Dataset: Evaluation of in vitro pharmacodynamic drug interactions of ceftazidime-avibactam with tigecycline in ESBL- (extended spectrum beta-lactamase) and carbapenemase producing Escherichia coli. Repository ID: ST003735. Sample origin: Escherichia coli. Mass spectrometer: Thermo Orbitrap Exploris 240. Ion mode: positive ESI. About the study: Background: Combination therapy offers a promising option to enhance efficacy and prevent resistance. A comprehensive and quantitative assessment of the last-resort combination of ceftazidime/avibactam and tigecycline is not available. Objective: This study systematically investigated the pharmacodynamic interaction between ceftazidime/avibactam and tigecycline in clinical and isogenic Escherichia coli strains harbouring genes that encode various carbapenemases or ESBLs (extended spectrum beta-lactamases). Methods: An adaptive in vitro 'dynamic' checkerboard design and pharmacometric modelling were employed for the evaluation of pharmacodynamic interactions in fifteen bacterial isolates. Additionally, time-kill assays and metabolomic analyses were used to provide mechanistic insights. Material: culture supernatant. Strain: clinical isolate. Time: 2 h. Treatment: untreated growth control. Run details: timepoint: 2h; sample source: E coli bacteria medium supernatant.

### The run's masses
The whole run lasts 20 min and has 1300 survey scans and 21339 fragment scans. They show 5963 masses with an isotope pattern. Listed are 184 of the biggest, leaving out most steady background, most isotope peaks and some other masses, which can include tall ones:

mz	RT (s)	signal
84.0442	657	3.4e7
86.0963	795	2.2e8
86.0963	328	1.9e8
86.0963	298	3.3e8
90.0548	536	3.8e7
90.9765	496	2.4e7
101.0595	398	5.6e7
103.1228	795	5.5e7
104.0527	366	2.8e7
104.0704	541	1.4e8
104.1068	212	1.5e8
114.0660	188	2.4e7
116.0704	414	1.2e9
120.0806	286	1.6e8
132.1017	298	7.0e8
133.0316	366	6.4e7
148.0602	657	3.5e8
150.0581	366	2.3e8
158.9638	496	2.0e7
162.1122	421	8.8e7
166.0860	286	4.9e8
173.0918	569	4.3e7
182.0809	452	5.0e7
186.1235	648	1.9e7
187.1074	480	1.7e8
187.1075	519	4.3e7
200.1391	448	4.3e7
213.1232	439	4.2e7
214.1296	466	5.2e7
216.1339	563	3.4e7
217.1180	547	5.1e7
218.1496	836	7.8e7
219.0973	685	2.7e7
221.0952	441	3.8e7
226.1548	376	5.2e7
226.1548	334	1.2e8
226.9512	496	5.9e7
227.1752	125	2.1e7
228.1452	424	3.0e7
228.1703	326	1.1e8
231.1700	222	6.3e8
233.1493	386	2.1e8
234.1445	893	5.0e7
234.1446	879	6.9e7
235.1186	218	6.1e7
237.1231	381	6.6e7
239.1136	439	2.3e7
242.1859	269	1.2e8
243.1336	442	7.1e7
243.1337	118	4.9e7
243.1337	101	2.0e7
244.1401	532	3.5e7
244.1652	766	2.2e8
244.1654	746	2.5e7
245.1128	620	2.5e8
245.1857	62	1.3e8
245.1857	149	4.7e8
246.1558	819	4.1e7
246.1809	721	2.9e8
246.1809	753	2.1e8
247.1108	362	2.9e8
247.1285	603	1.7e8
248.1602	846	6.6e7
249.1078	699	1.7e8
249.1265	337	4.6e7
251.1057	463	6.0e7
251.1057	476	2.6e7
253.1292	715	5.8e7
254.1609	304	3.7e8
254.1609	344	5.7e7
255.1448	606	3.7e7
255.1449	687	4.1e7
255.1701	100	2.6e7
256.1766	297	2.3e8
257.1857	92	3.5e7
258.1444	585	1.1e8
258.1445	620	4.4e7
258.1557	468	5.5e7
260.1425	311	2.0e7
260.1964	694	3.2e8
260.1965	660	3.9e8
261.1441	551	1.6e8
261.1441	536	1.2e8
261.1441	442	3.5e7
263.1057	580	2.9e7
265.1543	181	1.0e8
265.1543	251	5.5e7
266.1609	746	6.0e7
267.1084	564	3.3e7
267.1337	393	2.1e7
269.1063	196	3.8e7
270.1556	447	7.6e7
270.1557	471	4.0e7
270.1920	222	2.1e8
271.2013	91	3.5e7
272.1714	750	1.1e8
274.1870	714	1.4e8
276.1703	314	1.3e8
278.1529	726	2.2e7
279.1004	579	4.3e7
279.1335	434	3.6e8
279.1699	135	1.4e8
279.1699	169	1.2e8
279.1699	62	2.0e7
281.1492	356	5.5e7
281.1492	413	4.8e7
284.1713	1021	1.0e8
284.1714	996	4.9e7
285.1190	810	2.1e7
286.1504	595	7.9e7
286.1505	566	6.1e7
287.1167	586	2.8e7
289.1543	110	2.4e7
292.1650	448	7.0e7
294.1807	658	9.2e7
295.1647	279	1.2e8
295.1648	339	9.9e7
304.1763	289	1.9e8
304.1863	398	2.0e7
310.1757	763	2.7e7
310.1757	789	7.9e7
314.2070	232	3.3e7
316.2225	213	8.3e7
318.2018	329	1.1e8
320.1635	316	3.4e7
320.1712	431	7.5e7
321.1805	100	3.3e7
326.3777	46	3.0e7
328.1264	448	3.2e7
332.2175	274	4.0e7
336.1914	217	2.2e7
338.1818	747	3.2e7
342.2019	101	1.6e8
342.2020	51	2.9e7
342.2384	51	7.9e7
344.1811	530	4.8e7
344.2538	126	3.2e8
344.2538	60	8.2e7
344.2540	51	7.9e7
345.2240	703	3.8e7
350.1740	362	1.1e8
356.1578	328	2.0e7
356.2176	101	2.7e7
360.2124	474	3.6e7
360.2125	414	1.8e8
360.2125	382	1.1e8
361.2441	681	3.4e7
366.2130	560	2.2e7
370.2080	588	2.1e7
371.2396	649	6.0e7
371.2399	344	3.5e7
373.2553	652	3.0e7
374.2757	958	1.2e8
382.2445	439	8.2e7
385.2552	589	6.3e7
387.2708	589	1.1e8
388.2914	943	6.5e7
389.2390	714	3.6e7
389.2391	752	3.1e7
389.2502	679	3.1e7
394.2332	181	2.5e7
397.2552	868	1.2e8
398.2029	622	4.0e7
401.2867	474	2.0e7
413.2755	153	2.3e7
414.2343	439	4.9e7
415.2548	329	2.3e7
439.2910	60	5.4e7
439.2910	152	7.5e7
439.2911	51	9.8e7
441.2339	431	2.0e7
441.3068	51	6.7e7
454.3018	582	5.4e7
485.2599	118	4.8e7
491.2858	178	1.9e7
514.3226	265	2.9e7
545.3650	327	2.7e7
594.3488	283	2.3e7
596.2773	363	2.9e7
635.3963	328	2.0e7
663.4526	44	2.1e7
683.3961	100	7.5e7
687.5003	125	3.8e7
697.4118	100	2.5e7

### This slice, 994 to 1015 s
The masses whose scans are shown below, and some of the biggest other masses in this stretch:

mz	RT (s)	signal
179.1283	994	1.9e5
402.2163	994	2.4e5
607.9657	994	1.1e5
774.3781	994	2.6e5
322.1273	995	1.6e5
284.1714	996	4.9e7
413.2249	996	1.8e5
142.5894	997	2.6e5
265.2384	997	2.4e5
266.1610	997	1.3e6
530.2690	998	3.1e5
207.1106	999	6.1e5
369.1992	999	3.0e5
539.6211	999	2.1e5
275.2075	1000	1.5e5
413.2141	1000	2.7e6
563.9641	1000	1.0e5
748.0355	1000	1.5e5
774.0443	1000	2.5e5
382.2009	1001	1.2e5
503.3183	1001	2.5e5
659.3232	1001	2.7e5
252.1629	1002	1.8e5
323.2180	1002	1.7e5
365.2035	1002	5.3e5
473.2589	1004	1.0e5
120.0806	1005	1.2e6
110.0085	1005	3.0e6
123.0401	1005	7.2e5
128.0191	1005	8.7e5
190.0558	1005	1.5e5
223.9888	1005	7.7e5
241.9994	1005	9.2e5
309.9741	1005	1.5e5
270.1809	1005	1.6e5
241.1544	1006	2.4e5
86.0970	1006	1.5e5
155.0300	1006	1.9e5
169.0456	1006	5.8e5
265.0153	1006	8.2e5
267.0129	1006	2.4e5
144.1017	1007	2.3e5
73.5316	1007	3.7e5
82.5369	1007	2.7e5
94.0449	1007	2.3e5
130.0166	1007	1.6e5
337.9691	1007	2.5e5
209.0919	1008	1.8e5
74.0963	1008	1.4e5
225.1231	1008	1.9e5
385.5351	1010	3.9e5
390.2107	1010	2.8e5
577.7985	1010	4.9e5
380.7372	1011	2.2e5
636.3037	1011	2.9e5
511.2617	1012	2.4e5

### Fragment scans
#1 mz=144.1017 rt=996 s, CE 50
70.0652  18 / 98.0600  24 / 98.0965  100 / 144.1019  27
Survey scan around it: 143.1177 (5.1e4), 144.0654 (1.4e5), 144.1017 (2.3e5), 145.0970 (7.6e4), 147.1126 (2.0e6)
Fragments: 98.0965 C6H12N+, 98.0600 C5H8NO+. Ion formula C7H14NO2+; adduct and structure open.

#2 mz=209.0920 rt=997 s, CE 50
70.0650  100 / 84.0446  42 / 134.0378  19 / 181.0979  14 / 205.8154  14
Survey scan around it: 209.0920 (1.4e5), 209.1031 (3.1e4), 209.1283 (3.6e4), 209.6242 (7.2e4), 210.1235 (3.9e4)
Peaks explained: 181.0979 C9H13N2O2+, 84.0446 C4H6NO+, 70.0650 C4H8N+. Ion formula C10H13N2O3+; adduct and structure open.
Possible structures for C10H14N2O4 [M+H-H2O]+ (probability):
- PyroGlu-Pro, O=C1CCC(C(=O)N2CCCC2C(=O)O)N1 15%
- something else 85%

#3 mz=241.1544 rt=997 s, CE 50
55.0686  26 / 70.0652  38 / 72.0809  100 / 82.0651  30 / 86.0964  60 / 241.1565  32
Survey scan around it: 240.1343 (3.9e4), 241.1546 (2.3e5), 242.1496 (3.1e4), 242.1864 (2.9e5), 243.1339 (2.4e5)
Assigned product ions: 86.0964 C5H12N+, 72.0809 C4H10N+, 70.0652 C4H8N+. Ion formula C12H21N2O3+; adduct and structure open.

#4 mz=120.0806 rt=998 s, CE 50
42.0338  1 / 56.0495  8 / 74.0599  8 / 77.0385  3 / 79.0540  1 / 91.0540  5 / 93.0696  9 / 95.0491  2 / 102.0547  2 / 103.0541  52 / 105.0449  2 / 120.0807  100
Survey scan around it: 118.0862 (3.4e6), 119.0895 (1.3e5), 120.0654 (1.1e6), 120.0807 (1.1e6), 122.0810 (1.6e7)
Fragments: 103.0541 C8H7+, 93.0696 C7H9+, 56.0495 C3H6N+. Ion formula C8H10N+; adduct and structure open. Possibly formed in the source.

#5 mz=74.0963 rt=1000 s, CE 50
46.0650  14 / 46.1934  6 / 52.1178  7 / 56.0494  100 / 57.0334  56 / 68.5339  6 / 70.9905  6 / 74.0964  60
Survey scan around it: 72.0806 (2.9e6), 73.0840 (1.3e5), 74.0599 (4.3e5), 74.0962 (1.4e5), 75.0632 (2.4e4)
Tentative composition C4H12N+. The spectrum may be mixed.

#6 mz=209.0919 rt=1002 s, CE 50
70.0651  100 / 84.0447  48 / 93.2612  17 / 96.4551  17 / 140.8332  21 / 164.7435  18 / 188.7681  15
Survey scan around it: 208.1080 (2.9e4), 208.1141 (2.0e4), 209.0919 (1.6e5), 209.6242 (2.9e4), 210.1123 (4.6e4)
Peaks explained: 84.0447 C4H6NO+, 70.0651 C4H8N+. Ion formula C10H13N2O3+; adduct and structure open.
Possible structures for C10H14N2O4 [M+H-H2O]+ (probability):
- PyroGlu-Pro, O=C1CCC(C(=O)N2CCCC2C(=O)O)N1 10%
- something else 90%

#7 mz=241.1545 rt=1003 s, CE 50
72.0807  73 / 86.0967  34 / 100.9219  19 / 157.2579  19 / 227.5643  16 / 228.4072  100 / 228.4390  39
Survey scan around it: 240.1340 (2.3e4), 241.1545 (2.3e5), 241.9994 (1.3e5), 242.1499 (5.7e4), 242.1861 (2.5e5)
Fragments: 86.0967 C5H12N+, 72.0807 C4H10N+. Ion formula C12H21N2O3+; adduct and structure open. Some main peaks are unassigned, so the spectrum may be mixed.

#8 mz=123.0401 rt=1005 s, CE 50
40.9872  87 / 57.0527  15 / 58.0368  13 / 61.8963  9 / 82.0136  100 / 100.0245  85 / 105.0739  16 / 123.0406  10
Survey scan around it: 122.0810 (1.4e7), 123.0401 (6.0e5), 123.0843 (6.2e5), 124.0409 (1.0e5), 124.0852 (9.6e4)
Probably not a sample metabolite as such: magnesium adduct ion, MgC4H7N2O+. The spectrum may be mixed.

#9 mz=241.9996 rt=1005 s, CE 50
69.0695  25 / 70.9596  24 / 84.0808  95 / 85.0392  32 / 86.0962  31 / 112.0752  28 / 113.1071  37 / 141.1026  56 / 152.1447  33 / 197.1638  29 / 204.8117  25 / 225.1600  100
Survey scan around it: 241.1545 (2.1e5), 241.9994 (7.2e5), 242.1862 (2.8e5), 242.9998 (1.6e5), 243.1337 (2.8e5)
Unknown.

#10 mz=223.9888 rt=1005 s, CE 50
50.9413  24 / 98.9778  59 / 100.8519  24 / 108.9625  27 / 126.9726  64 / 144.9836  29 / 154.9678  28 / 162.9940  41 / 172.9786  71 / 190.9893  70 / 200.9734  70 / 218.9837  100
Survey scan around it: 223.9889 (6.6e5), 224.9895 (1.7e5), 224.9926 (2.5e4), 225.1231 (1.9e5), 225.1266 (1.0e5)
Reads as inorganic or metal-containing ion.

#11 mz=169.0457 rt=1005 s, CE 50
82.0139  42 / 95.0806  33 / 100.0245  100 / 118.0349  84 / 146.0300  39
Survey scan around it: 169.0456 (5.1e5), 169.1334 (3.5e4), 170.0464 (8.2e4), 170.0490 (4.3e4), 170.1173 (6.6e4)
Probably not a sample metabolite as such: magnesium adduct ion, MgC5H9N2O3+. This scan alone may not settle the call.

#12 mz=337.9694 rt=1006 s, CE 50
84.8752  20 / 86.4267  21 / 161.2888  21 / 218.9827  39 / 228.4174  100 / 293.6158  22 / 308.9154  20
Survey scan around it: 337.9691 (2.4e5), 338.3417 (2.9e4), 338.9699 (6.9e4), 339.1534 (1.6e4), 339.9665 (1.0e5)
Reads as inorganic or metal-containing ion. This scan alone may not settle the call.

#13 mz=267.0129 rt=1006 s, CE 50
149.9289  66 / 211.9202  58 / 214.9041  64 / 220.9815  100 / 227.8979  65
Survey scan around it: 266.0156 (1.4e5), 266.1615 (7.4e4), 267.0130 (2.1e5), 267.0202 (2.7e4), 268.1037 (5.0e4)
Reads as inorganic or metal-containing ion.

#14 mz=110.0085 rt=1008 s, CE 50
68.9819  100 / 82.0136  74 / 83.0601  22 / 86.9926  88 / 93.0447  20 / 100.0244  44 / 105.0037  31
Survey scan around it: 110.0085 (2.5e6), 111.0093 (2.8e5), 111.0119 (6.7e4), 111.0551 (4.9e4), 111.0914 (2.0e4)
Probably not a sample metabolite as such: magnesium adduct ion, MgC3H4NO2+.

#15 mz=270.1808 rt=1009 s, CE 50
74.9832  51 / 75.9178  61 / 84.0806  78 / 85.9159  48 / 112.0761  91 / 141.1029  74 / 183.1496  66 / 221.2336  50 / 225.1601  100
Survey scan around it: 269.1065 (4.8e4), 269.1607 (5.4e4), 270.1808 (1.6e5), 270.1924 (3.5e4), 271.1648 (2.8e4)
Ion formula C13H24N3O3+; adduct and structure open. Likely class: Carboxylic acids and derivatives. This scan alone may not settle the call.

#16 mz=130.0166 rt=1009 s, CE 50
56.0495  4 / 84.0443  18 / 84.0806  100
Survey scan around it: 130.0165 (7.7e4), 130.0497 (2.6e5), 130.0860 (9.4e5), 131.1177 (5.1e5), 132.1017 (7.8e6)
No annotation. The spectrum may be mixed.

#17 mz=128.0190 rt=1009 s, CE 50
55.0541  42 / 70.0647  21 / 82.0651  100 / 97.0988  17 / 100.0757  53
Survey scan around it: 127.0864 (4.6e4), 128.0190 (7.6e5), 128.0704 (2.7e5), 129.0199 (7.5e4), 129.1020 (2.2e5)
Unknown.

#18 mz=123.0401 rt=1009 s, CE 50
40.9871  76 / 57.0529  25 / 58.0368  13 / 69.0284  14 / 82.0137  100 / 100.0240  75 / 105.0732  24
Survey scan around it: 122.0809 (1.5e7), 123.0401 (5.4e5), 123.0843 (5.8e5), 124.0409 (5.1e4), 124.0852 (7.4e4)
Probably not a sample metabolite as such: magnesium adduct ion, MgC4H7N2O+. The spectrum may be mixed.

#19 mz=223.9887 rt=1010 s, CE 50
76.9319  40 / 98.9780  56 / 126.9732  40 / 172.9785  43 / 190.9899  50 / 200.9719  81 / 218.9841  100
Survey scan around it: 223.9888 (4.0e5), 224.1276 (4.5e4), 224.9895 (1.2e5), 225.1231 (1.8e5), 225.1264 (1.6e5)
Reads as inorganic or metal-containing ion.

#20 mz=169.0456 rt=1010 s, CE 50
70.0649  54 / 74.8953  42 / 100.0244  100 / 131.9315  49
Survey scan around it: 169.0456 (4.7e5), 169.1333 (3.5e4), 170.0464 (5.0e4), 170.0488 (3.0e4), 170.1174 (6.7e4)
Probably not a sample metabolite as such: magnesium adduct ion, MgC5H9N2O3+. This scan alone may not settle the call.

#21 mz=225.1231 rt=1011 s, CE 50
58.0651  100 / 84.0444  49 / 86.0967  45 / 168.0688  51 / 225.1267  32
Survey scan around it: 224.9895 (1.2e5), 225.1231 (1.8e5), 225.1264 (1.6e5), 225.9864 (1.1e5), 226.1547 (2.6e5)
Ion formula C11H17N2O3+; adduct and structure open. This scan alone may not settle the call. The spectrum may be mixed.

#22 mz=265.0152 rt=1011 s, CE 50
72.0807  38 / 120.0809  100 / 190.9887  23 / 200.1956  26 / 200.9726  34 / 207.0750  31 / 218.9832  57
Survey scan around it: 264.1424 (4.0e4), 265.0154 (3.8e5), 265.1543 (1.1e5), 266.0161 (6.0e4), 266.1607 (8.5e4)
Reads as inorganic or metal-containing ion. This scan alone may not settle the call.

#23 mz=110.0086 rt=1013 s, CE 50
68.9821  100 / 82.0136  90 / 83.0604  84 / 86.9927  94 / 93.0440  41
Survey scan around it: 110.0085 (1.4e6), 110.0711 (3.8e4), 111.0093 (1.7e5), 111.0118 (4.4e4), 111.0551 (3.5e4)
Probably not a sample metabolite as such: magnesium adduct ion, MgC3H4NO2+.

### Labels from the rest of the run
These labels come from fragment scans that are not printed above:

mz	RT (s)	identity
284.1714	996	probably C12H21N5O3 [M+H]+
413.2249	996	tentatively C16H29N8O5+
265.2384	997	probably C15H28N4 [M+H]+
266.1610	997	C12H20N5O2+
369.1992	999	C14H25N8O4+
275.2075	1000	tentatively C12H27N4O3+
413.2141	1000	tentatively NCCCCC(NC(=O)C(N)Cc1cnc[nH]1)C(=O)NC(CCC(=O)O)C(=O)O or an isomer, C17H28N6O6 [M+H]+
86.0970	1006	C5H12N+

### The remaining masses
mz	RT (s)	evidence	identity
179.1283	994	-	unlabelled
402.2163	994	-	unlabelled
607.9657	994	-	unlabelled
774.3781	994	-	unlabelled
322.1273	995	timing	probably [M+K]+ of the molecule that gives 284.1714 (C12H21N5O3)
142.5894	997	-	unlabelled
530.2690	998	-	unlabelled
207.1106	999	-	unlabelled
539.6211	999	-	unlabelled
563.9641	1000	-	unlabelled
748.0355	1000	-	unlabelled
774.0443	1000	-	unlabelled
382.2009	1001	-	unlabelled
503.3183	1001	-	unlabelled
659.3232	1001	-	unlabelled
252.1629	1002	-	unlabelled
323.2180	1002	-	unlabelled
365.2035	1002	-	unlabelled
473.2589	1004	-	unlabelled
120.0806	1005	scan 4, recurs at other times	C8H10N+ (perhaps background, or a peak's tail)
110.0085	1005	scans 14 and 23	probably a magnesium adduct ion
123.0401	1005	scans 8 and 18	probably a magnesium adduct ion
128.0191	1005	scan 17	unlabelled
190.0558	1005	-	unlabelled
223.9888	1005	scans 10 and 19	probably an inorganic or metal-containing ion
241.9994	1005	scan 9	unlabelled
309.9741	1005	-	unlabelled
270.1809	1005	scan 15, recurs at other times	probably C13H24N3O3+ (perhaps background, or a peak's tail)
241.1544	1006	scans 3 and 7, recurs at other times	C12H21N2O3+ (perhaps background, or a peak's tail)
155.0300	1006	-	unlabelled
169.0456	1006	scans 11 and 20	probably a magnesium adduct ion
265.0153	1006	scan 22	probably an inorganic or metal-containing ion
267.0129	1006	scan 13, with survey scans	probably an isotope peak of 265.0153
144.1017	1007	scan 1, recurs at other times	C7H14NO2+ (perhaps background, or a peak's tail)
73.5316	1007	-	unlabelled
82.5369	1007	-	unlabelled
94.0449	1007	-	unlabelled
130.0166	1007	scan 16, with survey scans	probably an isotope peak of 128.0191
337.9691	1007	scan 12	probably an inorganic or metal-containing ion
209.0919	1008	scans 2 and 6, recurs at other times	C10H13N2O3+ (perhaps background, or a peak's tail)
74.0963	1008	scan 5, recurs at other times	tentatively C4H12N+ (the spectrum may be mixed) (perhaps background, or a peak's tail)
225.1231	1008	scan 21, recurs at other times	probably C11H17N2O3+ (the spectrum may be mixed) (perhaps background, or a peak's tail)
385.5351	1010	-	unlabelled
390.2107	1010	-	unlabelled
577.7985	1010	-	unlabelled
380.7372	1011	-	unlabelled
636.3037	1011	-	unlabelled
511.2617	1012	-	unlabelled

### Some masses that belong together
- At 996 s, 2 masses probably come from one molecule, C12H21N5O3: 284.1714 [M+H]+ and 322.1273 [M+K]+.